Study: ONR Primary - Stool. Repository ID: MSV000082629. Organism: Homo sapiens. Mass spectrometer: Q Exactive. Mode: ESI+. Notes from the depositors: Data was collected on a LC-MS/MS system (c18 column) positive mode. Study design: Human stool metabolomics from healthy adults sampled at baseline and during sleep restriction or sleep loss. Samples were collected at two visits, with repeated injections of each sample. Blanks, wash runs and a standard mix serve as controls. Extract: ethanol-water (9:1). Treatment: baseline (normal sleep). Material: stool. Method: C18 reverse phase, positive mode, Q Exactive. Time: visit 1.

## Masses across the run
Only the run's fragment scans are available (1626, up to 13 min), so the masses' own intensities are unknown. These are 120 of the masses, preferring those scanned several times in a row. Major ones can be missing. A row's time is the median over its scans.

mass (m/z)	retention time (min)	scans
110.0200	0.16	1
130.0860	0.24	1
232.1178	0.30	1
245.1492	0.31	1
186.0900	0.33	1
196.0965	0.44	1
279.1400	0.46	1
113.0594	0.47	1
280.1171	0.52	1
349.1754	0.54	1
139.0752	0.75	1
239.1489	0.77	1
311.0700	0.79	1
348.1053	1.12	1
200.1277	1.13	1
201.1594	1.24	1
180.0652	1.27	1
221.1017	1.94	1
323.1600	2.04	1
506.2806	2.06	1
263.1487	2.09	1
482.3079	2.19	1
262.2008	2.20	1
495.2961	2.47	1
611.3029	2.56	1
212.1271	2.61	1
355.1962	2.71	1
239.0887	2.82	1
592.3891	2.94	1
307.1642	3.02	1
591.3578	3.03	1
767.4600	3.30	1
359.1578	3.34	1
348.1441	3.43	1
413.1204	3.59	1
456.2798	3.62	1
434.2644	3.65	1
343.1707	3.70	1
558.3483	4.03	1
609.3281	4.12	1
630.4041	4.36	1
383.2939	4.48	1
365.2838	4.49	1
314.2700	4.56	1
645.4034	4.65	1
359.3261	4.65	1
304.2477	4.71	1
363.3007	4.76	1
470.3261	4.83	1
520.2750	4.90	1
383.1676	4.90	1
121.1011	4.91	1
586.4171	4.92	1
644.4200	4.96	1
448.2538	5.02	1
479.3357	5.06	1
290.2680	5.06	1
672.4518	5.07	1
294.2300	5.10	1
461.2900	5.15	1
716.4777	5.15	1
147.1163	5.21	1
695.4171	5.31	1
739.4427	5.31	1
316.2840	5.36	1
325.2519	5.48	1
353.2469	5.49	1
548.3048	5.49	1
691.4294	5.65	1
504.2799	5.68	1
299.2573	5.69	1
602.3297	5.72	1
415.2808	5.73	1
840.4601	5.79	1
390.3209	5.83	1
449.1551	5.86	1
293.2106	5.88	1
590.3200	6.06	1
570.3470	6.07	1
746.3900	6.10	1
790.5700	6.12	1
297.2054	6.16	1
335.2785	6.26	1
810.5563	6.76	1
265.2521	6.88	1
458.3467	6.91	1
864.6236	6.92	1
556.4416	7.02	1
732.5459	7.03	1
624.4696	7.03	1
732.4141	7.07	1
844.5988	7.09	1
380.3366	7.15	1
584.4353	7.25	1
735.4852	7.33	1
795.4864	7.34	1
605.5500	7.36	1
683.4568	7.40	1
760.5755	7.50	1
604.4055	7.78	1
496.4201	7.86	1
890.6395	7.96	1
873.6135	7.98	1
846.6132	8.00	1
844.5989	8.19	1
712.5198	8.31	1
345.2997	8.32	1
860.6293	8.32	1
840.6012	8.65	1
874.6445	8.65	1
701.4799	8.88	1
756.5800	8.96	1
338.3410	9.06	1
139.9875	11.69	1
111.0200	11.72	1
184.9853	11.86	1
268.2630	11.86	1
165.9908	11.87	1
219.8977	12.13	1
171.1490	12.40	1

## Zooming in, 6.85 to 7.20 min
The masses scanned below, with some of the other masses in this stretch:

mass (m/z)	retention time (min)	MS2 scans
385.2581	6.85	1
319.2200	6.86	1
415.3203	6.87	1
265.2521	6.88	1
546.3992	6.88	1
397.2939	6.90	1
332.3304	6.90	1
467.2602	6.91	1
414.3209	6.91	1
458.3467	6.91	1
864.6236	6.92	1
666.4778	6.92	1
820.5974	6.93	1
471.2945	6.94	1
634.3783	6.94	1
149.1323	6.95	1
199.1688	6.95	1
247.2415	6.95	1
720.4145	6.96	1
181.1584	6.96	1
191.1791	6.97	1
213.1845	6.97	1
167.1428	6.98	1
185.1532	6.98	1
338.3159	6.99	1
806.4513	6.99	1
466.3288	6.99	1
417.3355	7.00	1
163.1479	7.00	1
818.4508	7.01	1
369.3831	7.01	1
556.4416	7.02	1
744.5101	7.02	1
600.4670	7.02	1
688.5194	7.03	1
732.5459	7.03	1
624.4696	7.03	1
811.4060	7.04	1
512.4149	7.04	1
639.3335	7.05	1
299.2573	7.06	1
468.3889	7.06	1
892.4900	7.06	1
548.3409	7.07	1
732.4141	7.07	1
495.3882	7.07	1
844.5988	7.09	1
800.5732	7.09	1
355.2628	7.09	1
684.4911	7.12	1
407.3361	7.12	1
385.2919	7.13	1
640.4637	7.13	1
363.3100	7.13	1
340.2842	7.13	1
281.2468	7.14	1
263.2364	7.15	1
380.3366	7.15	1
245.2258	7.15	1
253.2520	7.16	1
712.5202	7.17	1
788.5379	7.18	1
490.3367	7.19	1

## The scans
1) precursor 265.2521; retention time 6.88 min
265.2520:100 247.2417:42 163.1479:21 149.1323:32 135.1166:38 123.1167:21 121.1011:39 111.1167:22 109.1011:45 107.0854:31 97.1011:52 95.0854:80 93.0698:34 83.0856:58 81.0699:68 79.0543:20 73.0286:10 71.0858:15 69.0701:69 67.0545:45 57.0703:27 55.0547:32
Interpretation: C18H34O2, seen as [M+H-H2O]+: FA 18:1. The chain is known only by its carbons and double bonds.
Annotated peaks: 265.2520: C18H33O+ (precursor); 247.2417: C18H31+ loss of H2O; 163.1479: C12H19+; 149.1323: C11H17+; 135.1166: C10H15+; 123.1167: C9H15+; 121.1011: C9H13+; 111.1167: C8H15+; 109.1011: C8H13+; 107.0854: C8H11+; 97.1011: C7H13+; 95.0854: C7H11+; 93.0698: C7H9+; 83.0856: C6H11+; 81.0699: C6H9+; 79.0543: C6H7+; 71.0858: C5H11+; 69.0701: C5H9+; 67.0545: C5H7+; 57.0703: C4H9+; 55.0547: C4H7+

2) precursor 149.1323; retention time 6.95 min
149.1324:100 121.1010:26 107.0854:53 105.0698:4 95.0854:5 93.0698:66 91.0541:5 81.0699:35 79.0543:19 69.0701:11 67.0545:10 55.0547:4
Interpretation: The ion is C11H17+.
Annotated peaks: 149.1324: C11H17+ (precursor); 121.1010: C9H13+ loss of C2H4; 107.0854: C8H11+ loss of C3H6; 105.0698: C8H9+ loss of C3H8; 95.0854: C7H11+ loss of C4H6; 93.0698: C7H9+ loss of C4H8; 91.0541: C7H7+ loss of C4H10; 81.0699: C6H9+ loss of C5H8; 79.0543: C6H7+ loss of C5H10; 69.0701: C5H9+ loss of C6H8; 67.0545: C5H7+ loss of C6H10; 55.0547: C4H7+ loss of C7H10

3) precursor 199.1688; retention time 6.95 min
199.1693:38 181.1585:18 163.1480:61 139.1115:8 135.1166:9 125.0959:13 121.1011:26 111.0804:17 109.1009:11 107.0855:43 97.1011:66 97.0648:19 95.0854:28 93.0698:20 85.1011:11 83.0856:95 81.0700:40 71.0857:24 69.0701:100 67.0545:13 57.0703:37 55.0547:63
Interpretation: The ion is C12H23O2+.
Annotated peaks: 199.1693: C12H23O2+ (precursor); 181.1585: C12H21O+ loss of H2O; 163.1480: C12H19+ loss of 2 H2O; 139.1115: C9H15O+ loss of C3H8O; 135.1166: C10H15+; 125.0959: C8H13O+ loss of C4H10O; 121.1011: C9H13+; 111.0804: C7H11O+ loss of C5H12O; 109.1009: C8H13+ loss of C4H10O2; 107.0855: C8H11+; 97.1011: C7H13+; 97.0648: C6H9O+; 95.0854: C7H11+; 93.0698: C7H9+; 85.1011: C6H13+; 83.0856: C6H11+; 81.0700: C6H9+; 71.0857: C5H11+; 69.0701: C5H9+; 67.0545: C5H7+; 57.0703: C4H9+; 55.0547: C4H7+

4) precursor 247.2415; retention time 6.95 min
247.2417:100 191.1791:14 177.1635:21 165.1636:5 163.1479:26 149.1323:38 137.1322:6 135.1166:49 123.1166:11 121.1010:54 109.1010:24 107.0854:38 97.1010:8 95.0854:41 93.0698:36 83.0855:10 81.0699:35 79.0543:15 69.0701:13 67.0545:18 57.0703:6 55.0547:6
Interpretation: Appears at about the same time as scan 1, and together they fit one molecule, C18H34O2, as [M+H-H2O]+ there and [M+H-2H2O]+ here. That would make the ion C18H31+.
Annotated peaks: 247.2417: C18H31+ (precursor); 191.1791: C14H23+ loss of C4H8; 177.1635: C13H21+ loss of C5H10; 165.1636: C12H21+ loss of C6H10; 163.1479: C12H19+ loss of C6H12; 149.1323: C11H17+ loss of C7H14; 137.1322: C10H17+; 135.1166: C10H15+; 123.1166: C9H15+; 121.1010: C9H13+; 109.1010: C8H13+; 107.0854: C8H11+; 97.1010: C7H13+; 95.0854: C7H11+; 93.0698: C7H9+; 83.0855: C6H11+; 81.0699: C6H9+; 79.0543: C6H7+; 69.0701: C5H9+; 67.0545: C5H7+; 57.0703: C4H9+; 55.0547: C4H7+

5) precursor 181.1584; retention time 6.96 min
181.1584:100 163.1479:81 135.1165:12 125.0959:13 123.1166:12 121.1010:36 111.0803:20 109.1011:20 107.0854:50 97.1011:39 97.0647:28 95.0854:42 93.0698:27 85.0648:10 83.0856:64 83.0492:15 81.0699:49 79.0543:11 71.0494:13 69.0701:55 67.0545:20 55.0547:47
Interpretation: The ion is C12H21O+.
Annotated peaks: 181.1584: C12H21O+ (precursor); 163.1479: C12H19+ loss of H2O; 135.1165: C10H15+ loss of C2H6O; 125.0959: C8H13O+ loss of C4H8; 123.1166: C9H15+ loss of C3H6O; 121.1010: C9H13+ loss of C3H8O; 111.0803: C7H11O+ loss of C5H10; 109.1011: C8H13+ loss of C4H8O; 107.0854: C8H11+ loss of C4H10O; 97.1011: C7H13+ loss of C5H8O; 97.0647: C6H9O+ loss of C6H12; 95.0854: C7H11+ loss of C5H10O; 93.0698: C7H9+ loss of C5H12O; 85.0648: C5H9O+ loss of C7H12; 83.0856: C6H11+ loss of C6H10O; 83.0492: C5H7O+ loss of C7H14; 81.0699: C6H9+; 79.0543: C6H7+; 71.0494: C4H7O+; 69.0701: C5H9+; 67.0545: C5H7+; 55.0547: C4H7+

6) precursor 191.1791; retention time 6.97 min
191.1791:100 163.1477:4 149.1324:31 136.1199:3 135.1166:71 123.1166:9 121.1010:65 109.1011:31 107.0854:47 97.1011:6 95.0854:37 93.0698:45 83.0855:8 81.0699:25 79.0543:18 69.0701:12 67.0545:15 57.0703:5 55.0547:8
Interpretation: The ion is C14H23+.
Annotated peaks: 191.1791: C14H23+ (precursor); 163.1477: C12H19+ loss of C2H4; 149.1324: C11H17+ loss of C3H6; 135.1166: C10H15+ loss of C4H8; 123.1166: C9H15+ loss of C5H8; 121.1010: C9H13+ loss of C5H10; 109.1011: C8H13+ loss of C6H10; 107.0854: C8H11+ loss of C6H12; 97.1011: C7H13+ loss of C7H10; 95.0854: C7H11+ loss of C7H12; 93.0698: C7H9+ loss of C7H14; 83.0855: C6H11+; 81.0699: C6H9+; 79.0543: C6H7+; 69.0701: C5H9+; 67.0545: C5H7+; 57.0703: C4H9+; 55.0547: C4H7+

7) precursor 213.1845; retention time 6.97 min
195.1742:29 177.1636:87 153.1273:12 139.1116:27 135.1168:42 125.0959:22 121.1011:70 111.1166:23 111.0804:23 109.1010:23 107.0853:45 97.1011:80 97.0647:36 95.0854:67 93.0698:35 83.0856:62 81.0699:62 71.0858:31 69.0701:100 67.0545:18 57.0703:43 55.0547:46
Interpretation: The ion is C13H25O2+.
Annotated peaks: 195.1742: C13H23O+ loss of H2O; 177.1636: C13H21+ loss of 2 H2O; 153.1273: C10H17O+ loss of C3H8O; 139.1116: C9H15O+ loss of C4H10O; 135.1168: C10H15+; 125.0959: C8H13O+ loss of C5H12O; 111.1166: C8H15+; 111.0804: C7H11O+; 109.1010: C8H13+; 107.0853: C8H11+; 97.1011: C7H13+; 97.0647: C6H9O+; 95.0854: C7H11+; 93.0698: C7H9+; 83.0856: C6H11+; 81.0699: C6H9+; 71.0858: C5H11+; 69.0701: C5H9+; 67.0545: C5H7+; 57.0703: C4H9+; 55.0547: C4H7+
Structure candidates, most likely first: 4% 13-Hydroxytridecanoic acid, O=C(O)CCCCCCCCCCCCO as [M+H-H2O]+; 4% delta-Tridecalactone, CCCCCCCCC1CCCC(=O)O1 as [M+H]+; 3% 8-hydroxytridecanoic acid, CCCCCC(O)CCCCCCC(=O)O as [M+H-H2O]+; 89% not listed

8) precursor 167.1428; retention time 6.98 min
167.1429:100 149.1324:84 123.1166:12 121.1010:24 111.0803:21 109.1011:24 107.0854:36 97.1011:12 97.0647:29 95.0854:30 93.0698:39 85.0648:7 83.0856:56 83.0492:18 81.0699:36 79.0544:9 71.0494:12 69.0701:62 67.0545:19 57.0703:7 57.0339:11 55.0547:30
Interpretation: The ion is C11H19O+.
Annotated peaks: 167.1429: C11H19O+ (precursor); 149.1324: C11H17+ loss of H2O; 123.1166: C9H15+ loss of C2H4O; 121.1010: C9H13+ loss of C2H6O; 111.0803: C7H11O+ loss of C4H8; 109.1011: C8H13+ loss of C3H6O; 107.0854: C8H11+ loss of C3H8O; 97.1011: C7H13+ loss of C4H6O; 97.0647: C6H9O+ loss of C5H10; 95.0854: C7H11+ loss of C4H8O; 93.0698: C7H9+ loss of C4H10O; 85.0648: C5H9O+ loss of C6H10; 83.0856: C6H11+ loss of C5H8O; 83.0492: C5H7O+ loss of C6H12; 81.0699: C6H9+ loss of C5H10O; 79.0544: C6H7+ loss of C5H12O; 71.0494: C4H7O+ loss of C7H12; 69.0701: C5H9+ loss of C6H10O; 67.0545: C5H7+; 57.0703: C4H9+; 57.0339: C3H5O+; 55.0547: C4H7+

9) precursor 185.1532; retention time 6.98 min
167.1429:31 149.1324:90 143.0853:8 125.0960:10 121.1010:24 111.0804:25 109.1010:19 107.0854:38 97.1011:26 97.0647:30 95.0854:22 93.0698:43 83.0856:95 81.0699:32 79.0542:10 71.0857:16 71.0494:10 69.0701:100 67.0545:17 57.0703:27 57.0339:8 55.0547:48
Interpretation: [M+H]+ of C11H20O2; probably delta-Undecalactone, CCCCCCC1CCCC(=O)O1 or a near isomer.
Annotated peaks: 167.1429: C11H19O+ loss of H2O; 149.1324: C11H17+ loss of 2 H2O; 125.0960: C8H13O+ loss of C3H8O; 121.1010: C9H13+; 111.0804: C7H11O+ loss of C4H10O; 109.1010: C8H13+ loss of C3H8O2; 107.0854: C8H11+; 97.1011: C7H13+ loss of C4H8O2; 97.0647: C6H9O+ loss of C5H12O; 95.0854: C7H11+ loss of C4H10O2; 93.0698: C7H9+; 83.0856: C6H11+; 81.0699: C6H9+; 79.0542: C6H7+; 71.0857: C5H11+; 71.0494: C4H7O+; 69.0701: C5H9+; 67.0545: C5H7+; 57.0703: C4H9+; 57.0339: C3H5O+; 55.0547: C4H7+
Structure candidates, most likely first: 31% delta-Undecalactone, CCCCCCC1CCCC(=O)O1 as [M+H]+; 6% 11-hydroxyundecanoic acid, O=C(O)CCCCCCCCCCO as [M+H-H2O]+; 4% CCCCCCC1(C)CCC(=O)O1 as [M+H]+; 59% not listed

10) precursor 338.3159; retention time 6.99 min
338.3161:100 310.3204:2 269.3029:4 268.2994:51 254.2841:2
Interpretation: Ranked ion formulas (unconfirmed): C20H40N3O+, score 0.84. If right, neutral C20H39N3O, [M+H]+. Assuming C20H40N3O+: assigned ions: 310.3204 C19H40N3+, 268.2994 C18H38N+, 254.2841 C17H36N+.

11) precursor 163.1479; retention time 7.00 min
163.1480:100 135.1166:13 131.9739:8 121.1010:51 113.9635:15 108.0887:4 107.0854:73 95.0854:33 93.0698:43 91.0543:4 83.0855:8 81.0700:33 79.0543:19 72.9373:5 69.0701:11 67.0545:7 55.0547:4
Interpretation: The ion is C12H19+. Possibly formed in the source.
Annotated peaks: 163.1480: C12H19+ (precursor); 135.1166: C10H15+ loss of C2H4; 121.1010: C9H13+ loss of C3H6; 107.0854: C8H11+ loss of C4H8; 95.0854: C7H11+ loss of C5H8; 93.0698: C7H9+ loss of C5H10; 91.0543: C7H7+ loss of C5H12; 83.0855: C6H11+ loss of C6H8; 81.0700: C6H9+ loss of C6H10; 79.0543: C6H7+ loss of C6H12; 69.0701: C5H9+ loss of C7H10; 67.0545: C5H7+ loss of C7H12; 55.0547: C4H7+

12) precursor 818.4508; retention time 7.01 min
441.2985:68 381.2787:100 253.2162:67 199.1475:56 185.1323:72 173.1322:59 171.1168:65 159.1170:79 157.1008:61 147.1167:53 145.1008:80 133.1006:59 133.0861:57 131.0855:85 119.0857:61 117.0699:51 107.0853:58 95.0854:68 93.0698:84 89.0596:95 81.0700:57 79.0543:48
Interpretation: Small ions: 173.1322 C13H17+, 171.1168 C13H15+, 159.1170 C12H15+, 157.1008 C12H13+, 147.1167 C11H15+, 145.1008 C11H13+, 131.0855 C10H11+, 119.0857 C9H11+, 117.0699 C9H9+, 107.0853 C8H11+, 95.0854 C7H11+, 93.0698 C7H9+, 89.0596 C4H9O2+, 81.0700 C6H9+, 79.0543 C6H7+. Commonly read as 89.0596 (polyethylene glycol unit), though other structures fit.

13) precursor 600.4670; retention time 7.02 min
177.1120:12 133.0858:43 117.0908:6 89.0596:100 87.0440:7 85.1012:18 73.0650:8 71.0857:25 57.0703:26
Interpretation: [M+NH4]+ of Polidocanol (C30H62O10); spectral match. C(COCCCCCCCCCCCC)OCCOCCOCCOCCOCCOCCOCCOCCO The spectrum does not place double bonds or branches.
Annotated peaks: 177.1120: C8H17O4+; 117.0908: C6H13O2+; 89.0596: C4H9O2+; 87.0440: C4H7O2+; 85.1012: C6H13+; 73.0650: C4H9O+; 71.0857: C5H11+; 57.0703: C4H9+

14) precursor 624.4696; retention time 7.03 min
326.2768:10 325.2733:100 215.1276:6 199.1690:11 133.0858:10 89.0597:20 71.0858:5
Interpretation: Ion formula probably C32H66NO10+.
Annotated peaks: 325.2733: C20H37O3+; 215.1276: C11H19O4+; 199.1690: C12H23O2+; 89.0597: C4H9O2+; 71.0858: C5H11+

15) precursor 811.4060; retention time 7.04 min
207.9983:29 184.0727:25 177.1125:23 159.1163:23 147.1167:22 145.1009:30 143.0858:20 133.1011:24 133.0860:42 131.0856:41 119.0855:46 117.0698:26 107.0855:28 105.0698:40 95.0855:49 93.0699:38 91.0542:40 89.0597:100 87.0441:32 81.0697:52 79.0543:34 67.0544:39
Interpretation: C39H64NaO16+; most likely C39H64O16 as [M+Na]+. No structure assigned. This ion alone may not settle the call.
Annotated peaks: 207.9983: C7H5NaO6+•; 177.1125: C8H17O4+; 159.1163: C12H15+; 147.1167: C11H15+; 145.1009: C11H13+; 143.0858: C11H11+; 131.0856: C10H11+; 119.0855: C9H11+; 117.0698: C9H9+; 107.0855: C8H11+; 105.0698: C8H9+; 95.0855: C7H11+; 93.0699: C7H9+; 91.0542: C7H7+; 89.0597: C4H9O2+; 87.0441: C4H7O2+; 81.0697: C6H9+; 79.0543: C6H7+; 67.0544: C5H7+

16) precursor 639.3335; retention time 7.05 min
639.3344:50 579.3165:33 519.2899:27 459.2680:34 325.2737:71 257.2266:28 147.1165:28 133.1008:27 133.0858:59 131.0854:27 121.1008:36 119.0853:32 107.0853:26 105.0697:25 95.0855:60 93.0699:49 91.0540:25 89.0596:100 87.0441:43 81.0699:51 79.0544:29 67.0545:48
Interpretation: Ranked ion formulas (unconfirmed): C28H51N2O14+, score 0.14. Small ions: 147.1165 C11H15+, 131.0854 C10H11+, 121.1008 C9H13+, 119.0853 C9H11+, 107.0853 C8H11+, 105.0697 C8H9+, 95.0855 C7H11+, 93.0699 C7H9+, 91.0540 C7H7+, 89.0596 C4H9O2+, 87.0441 C4H7O2+, 81.0699 C6H9+, 79.0544 C6H7+, 67.0545 C5H7+. Commonly read as 91.0540 (benzyl or tropylium), 89.0596 (polyethylene glycol unit), though other structures fit.

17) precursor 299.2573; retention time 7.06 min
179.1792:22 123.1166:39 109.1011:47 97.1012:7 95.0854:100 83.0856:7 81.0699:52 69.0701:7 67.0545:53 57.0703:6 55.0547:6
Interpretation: The ion is C18H35O3+.
Annotated peaks: 179.1792: C13H23+; 123.1166: C9H15+; 109.1011: C8H13+; 97.1012: C7H13+; 95.0854: C7H11+; 83.0856: C6H11+; 81.0699: C6H9+; 69.0701: C5H9+; 67.0545: C5H7+; 57.0703: C4H9+; 55.0547: C4H7+

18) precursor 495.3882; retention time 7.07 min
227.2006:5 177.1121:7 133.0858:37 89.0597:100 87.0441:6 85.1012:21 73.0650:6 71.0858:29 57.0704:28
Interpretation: Tentatively Dodecylheptaglycol, CCCCCCCCCCCCOCCOCCOCCOCCOCCOCCOCCO or a related isomer (C26H54O8, [M+H]+). Class: Organooxygen compounds.
Annotated peaks: 227.2006: C14H27O2+; 177.1121: C8H17O4+; 89.0597: C4H9O2+; 87.0441: C4H7O2+; 85.1012: C6H13+; 73.0650: C4H9O+; 71.0858: C5H11+; 57.0704: C4H9+

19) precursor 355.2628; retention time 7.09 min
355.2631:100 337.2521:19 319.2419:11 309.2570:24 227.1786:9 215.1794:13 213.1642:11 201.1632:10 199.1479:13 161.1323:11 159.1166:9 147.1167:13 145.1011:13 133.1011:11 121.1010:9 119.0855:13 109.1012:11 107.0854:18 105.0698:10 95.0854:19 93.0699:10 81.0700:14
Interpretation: The ion is C24H35O2+. Class: Steroids and steroid derivatives.
Annotated peaks: 355.2631: C24H35O2+ (precursor); 337.2521: C24H33O+ loss of H2O; 319.2419: C24H31+ loss of 2 H2O; 309.2570: C23H33+ loss of CH2O2; 227.1786: C17H23+; 215.1794: C16H23+; 213.1642: C16H21+; 201.1632: C15H21+; 199.1479: C15H19+; 161.1323: C12H17+; 159.1166: C12H15+; 147.1167: C11H15+; 145.1011: C11H13+; 121.1010: C9H13+; 119.0855: C9H11+; 109.1012: C8H13+; 107.0854: C8H11+; 105.0698: C8H9+; 95.0854: C7H11+; 93.0699: C7H9+; 81.0700: C6H9+

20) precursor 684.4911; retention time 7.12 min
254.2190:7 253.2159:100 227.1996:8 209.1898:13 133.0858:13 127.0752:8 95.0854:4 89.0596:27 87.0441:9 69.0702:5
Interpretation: Small ions: 127.0752 C7H11O2+, 89.0596 C4H9O2+, 87.0441 C4H7O2+. Commonly read as 89.0596 (polyethylene glycol unit), though other structures fit.

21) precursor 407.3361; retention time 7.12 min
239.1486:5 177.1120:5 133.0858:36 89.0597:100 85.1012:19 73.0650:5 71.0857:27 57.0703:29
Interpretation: Neutral formula C22H46O6 ([M+H]+); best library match Laureth-5, SMILES CCCCCCCCCCCCOCCOCCOCCOCCOCCO. Branching and double-bond position are not determined by this spectrum.
Annotated peaks: 239.1486: C10H23O6+; 85.1012: C6H13+; 73.0650: C4H9O+; 71.0857: C5H11+; 57.0703: C4H9+

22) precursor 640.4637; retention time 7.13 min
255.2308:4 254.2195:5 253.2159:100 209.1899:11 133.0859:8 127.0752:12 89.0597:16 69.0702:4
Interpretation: Small ions: 127.0752 C7H11O2+, 89.0597 C4H9O2+. Commonly read as 89.0597 (polyethylene glycol unit), though other structures fit.

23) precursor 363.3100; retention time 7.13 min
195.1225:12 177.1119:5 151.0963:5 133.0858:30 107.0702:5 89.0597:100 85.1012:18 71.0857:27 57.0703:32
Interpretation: [M+H]+ of 3,6,9,12-Tetraoxatetracosan-1-ol (C20H42O5); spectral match. CCCCCCCCCCCCOCCOCCOCCOCCO Chain, branch and double-bond positions are not determined.
Annotated peaks: 195.1225: C8H19O5+; 151.0963: C6H15O4+; 107.0702: C4H11O3+; 85.1012: C6H13+; 71.0857: C5H11+; 57.0703: C4H9+

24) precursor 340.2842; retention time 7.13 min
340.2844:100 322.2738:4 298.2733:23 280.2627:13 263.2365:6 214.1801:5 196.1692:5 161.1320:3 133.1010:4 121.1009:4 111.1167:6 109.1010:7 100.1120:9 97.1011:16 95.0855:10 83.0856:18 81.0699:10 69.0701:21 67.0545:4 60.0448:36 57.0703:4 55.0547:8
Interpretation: C20H38NO3+; most likely C20H37NO3 as [M+H]+. No structure assigned. Class: Fatty Acyls.
Annotated peaks: 340.2844: C20H38NO3+ (precursor); 322.2738: C20H36NO2+ loss of H2O; 298.2733: C18H36NO2+ loss of C2H2O; 280.2627: C18H34NO+ loss of C2H4O2; 263.2365: C18H31O+ loss of C2H7NO2; 214.1801: C12H24NO2+; 196.1692: C12H22NO+; 161.1320: C12H17+; 121.1009: C9H13+; 111.1167: C8H15+; 109.1010: C8H13+; 100.1120: C6H14N+; 97.1011: C7H13+; 95.0855: C7H11+; 83.0856: C6H11+; 81.0699: C6H9+; 69.0701: C5H9+; 67.0545: C5H7+; 60.0448: C2H6NO+; 57.0703: C4H9+; 55.0547: C4H7+

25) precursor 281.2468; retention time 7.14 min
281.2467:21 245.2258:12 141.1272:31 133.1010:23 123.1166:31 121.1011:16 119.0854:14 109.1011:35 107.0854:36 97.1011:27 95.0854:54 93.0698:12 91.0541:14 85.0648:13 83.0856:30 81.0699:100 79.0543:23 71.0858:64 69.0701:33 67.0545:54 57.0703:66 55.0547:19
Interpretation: The ion is C18H33O2+.
Annotated peaks: 281.2467: C18H33O2+ (precursor); 245.2258: C18H29+ loss of 2 H2O; 141.1272: C9H17O+; 123.1166: C9H15+; 121.1011: C9H13+; 119.0854: C9H11+; 109.1011: C8H13+; 107.0854: C8H11+; 97.1011: C7H13+; 95.0854: C7H11+; 93.0698: C7H9+; 91.0541: C7H7+; 85.0648: C5H9O+; 83.0856: C6H11+; 81.0699: C6H9+; 79.0543: C6H7+; 71.0858: C5H11+; 69.0701: C5H9+; 67.0545: C5H7+; 57.0703: C4H9+; 55.0547: C4H7+

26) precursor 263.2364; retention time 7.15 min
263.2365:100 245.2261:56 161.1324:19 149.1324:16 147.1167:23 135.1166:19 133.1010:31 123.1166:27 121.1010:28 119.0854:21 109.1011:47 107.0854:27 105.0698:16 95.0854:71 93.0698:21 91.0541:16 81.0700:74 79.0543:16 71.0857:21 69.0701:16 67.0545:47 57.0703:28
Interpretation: The ion is C18H31O+. Class: Fatty Acyls.
Annotated peaks: 263.2365: C18H31O+ (precursor); 245.2261: C18H29+ loss of H2O; 161.1324: C12H17+; 149.1324: C11H17+; 147.1167: C11H15+; 135.1166: C10H15+; 123.1166: C9H15+; 121.1010: C9H13+; 119.0854: C9H11+; 109.1011: C8H13+; 107.0854: C8H11+; 105.0698: C8H9+; 95.0854: C7H11+; 93.0698: C7H9+; 91.0541: C7H7+; 81.0700: C6H9+; 79.0543: C6H7+; 71.0857: C5H11+; 69.0701: C5H9+; 67.0545: C5H7+; 57.0703: C4H9+

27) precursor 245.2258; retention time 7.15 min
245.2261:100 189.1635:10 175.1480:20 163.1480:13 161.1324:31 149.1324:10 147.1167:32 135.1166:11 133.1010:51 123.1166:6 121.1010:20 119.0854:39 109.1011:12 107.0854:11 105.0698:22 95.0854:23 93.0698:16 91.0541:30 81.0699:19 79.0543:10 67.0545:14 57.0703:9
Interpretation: The ion is C18H29+.
Annotated peaks: 245.2261: C18H29+ (precursor); 189.1635: C14H21+ loss of C4H8; 175.1480: C13H19+ loss of C5H10; 163.1480: C12H19+ loss of C6H10; 161.1324: C12H17+ loss of C6H12; 149.1324: C11H17+ loss of C7H12; 147.1167: C11H15+ loss of C7H14; 135.1166: C10H15+; 123.1166: C9H15+; 121.1010: C9H13+; 119.0854: C9H11+; 109.1011: C8H13+; 107.0854: C8H11+; 105.0698: C8H9+; 95.0854: C7H11+; 93.0698: C7H9+; 91.0541: C7H7+; 81.0699: C6H9+; 79.0543: C6H7+; 67.0545: C5H7+; 57.0703: C4H9+

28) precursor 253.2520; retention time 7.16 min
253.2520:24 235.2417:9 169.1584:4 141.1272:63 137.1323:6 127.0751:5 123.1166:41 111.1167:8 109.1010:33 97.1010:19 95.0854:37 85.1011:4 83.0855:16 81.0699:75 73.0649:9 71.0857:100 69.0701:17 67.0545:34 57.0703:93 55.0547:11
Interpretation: The ion is C17H33O+. Class: Fatty Acyls.
Annotated peaks: 253.2520: C17H33O+ (precursor); 235.2417: C17H31+ loss of H2O; 169.1584: C11H21O+ loss of C6H12; 141.1272: C9H17O+; 137.1323: C10H17+; 123.1166: C9H15+; 111.1167: C8H15+; 109.1010: C8H13+; 97.1010: C7H13+; 95.0854: C7H11+; 85.1011: C6H13+; 83.0855: C6H11+; 81.0699: C6H9+; 73.0649: C4H9O+; 71.0857: C5H11+; 69.0701: C5H9+; 67.0545: C5H7+; 57.0703: C4H9+; 55.0547: C4H7+

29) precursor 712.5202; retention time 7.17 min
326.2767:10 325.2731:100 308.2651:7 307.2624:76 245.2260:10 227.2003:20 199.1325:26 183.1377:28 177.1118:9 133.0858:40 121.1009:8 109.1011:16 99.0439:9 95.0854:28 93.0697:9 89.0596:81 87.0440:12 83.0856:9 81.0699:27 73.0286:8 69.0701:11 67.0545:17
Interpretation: C36H74NO12+; most likely C36H70O12 as [M+NH4]+. No structure assigned.
Annotated peaks: 325.2731: C20H37O3+; 307.2624: C20H35O2+; 245.2260: C18H29+; 227.2003: C14H27O2+; 199.1325: C11H19O3+; 183.1377: C11H19O2+; 177.1118: C8H17O4+; 121.1009: C9H13+; 109.1011: C8H13+; 99.0439: C5H7O2+; 95.0854: C7H11+; 93.0697: C7H9+; 89.0596: C4H9O2+; 87.0440: C4H7O2+; 83.0856: C6H11+; 81.0699: C6H9+; 73.0286: C3H5O2+; 69.0701: C5H9+; 67.0545: C5H7+

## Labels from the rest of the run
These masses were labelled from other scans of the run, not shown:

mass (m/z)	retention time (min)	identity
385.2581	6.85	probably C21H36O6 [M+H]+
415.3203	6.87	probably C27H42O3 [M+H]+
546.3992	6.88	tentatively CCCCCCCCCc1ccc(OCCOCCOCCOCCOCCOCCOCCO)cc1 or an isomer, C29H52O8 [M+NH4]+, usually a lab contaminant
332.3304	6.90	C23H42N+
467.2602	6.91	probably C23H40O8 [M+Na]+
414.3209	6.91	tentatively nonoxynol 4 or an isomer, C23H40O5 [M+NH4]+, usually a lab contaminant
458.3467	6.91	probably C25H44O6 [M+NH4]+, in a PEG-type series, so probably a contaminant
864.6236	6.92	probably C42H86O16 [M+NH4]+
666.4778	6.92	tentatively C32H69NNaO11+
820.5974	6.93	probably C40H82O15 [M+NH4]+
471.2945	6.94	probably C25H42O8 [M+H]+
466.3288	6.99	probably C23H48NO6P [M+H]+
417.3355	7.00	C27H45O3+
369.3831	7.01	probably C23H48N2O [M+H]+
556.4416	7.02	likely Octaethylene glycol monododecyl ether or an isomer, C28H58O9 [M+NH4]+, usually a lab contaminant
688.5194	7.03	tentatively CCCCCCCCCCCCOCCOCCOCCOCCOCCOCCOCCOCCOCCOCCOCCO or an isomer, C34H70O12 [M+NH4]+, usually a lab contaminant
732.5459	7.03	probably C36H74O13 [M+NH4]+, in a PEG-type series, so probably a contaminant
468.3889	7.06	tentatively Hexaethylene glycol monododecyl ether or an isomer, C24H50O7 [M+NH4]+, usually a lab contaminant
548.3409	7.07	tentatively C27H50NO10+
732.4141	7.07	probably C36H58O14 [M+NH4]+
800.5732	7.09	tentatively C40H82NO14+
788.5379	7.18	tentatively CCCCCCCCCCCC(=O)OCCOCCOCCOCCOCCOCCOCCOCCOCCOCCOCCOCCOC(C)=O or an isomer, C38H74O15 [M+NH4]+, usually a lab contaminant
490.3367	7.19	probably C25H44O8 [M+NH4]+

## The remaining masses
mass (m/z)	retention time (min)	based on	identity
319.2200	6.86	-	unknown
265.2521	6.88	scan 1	putatively FA 18:1, C18H34O2 [M+H-H2O]+
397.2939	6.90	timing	probably [M+H]+ of the molecule that gives 414.3209 (tentatively nonoxynol 4 or an isomer), usually a lab contaminant
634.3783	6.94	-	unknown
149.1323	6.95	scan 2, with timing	probably [M+H-2H2O]+ of the molecule that gives 185.1532 (likely delta-Undecalactone or an isomer)
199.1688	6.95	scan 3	C12H23O2+
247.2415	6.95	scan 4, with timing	probably [M+H-2H2O]+ of the molecule that gives 265.2521 (putatively FA 18:1)
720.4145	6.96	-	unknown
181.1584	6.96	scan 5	C12H21O+
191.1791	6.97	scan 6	C14H23+
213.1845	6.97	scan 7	C13H25O2+
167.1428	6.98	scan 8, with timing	probably [M+H-H2O]+ of the molecule that gives 185.1532 (likely delta-Undecalactone or an isomer)
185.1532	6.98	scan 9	likely delta-Undecalactone or an isomer, C11H20O2 [M+H]+
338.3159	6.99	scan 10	unknown
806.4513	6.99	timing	probably [M+NH4]+ of the molecule that gives 811.4060 (C39H64O16)
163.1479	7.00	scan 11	C12H19+
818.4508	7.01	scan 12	unknown
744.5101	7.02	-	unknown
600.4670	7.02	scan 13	putatively Polidocanol or an isomer, C30H62O10 [M+NH4]+, usually a lab contaminant
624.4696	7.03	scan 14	tentatively C32H66NO10+
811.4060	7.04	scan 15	probably C39H64O16 [M+Na]+
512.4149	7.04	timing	probably [M+NH4]+ of the molecule that gives 495.3882 (tentatively Dodecylheptaglycol or an isomer), usually a lab contaminant
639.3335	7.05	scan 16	unknown
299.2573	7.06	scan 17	C18H35O3+
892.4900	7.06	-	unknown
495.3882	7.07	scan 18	tentatively Dodecylheptaglycol or an isomer, C26H54O8 [M+H]+, usually a lab contaminant
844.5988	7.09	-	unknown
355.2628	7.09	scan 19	C24H35O2+
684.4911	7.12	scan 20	unknown
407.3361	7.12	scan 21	putatively Laureth-5 or an isomer, C22H46O6 [M+H]+, usually a lab contaminant
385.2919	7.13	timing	probably [M+Na]+ of the molecule that gives 363.3100 (putatively 3,6,9,12-Tetraoxatetracosan-1-ol or an isomer), usually a lab contaminant
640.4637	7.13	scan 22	unknown
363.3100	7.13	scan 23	putatively 3,6,9,12-Tetraoxatetracosan-1-ol or an isomer, C20H42O5 [M+H]+, usually a lab contaminant
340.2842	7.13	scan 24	probably C20H37NO3 [M+H]+
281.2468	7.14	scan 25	C18H33O2+
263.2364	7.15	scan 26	C18H31O+
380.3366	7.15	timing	probably [M+NH4]+ of the molecule that gives 363.3100 (putatively 3,6,9,12-Tetraoxatetracosan-1-ol or an isomer), usually a lab contaminant
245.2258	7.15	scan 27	C18H29+
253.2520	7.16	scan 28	C17H33O+
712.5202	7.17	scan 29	probably C36H70O12 [M+NH4]+

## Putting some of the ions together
- At 6.88 min, 2 masses probably come from one molecule, putatively FA 18:1 (C18H34O2): 265.2521 [M+H-H2O]+ and 247.2415 [M+H-2H2O]+.
- At 6.91 min, 2 masses probably come from one molecule, tentatively nonoxynol 4 or an isomer (C23H40O5), usually a lab contaminant: 414.3209 [M+NH4]+ and 397.2939 [M+H]+.
- At 6.98 min, 3 masses probably come from one molecule, likely delta-Undecalactone or an isomer (C11H20O2): 185.1532 [M+H]+, 167.1428 [M+H-H2O]+ and 149.1323 [M+H-2H2O]+.
- At 7.04 min, 2 masses probably come from one molecule, C39H64O16: 811.4060 [M+Na]+ and 806.4513 [M+NH4]+.
- At 7.07 min, 2 masses probably come from one molecule, tentatively Dodecylheptaglycol or an isomer (C26H54O8), usually a lab contaminant: 495.3882 [M+H]+ and 512.4149 [M+NH4]+.
- At 7.13 min, 3 masses probably come from one molecule, putatively 3,6,9,12-Tetraoxatetracosan-1-ol or an isomer (C20H42O5), usually a lab contaminant: 363.3100 [M+H]+, 385.2919 [M+Na]+ and 380.3366 [M+NH4]+.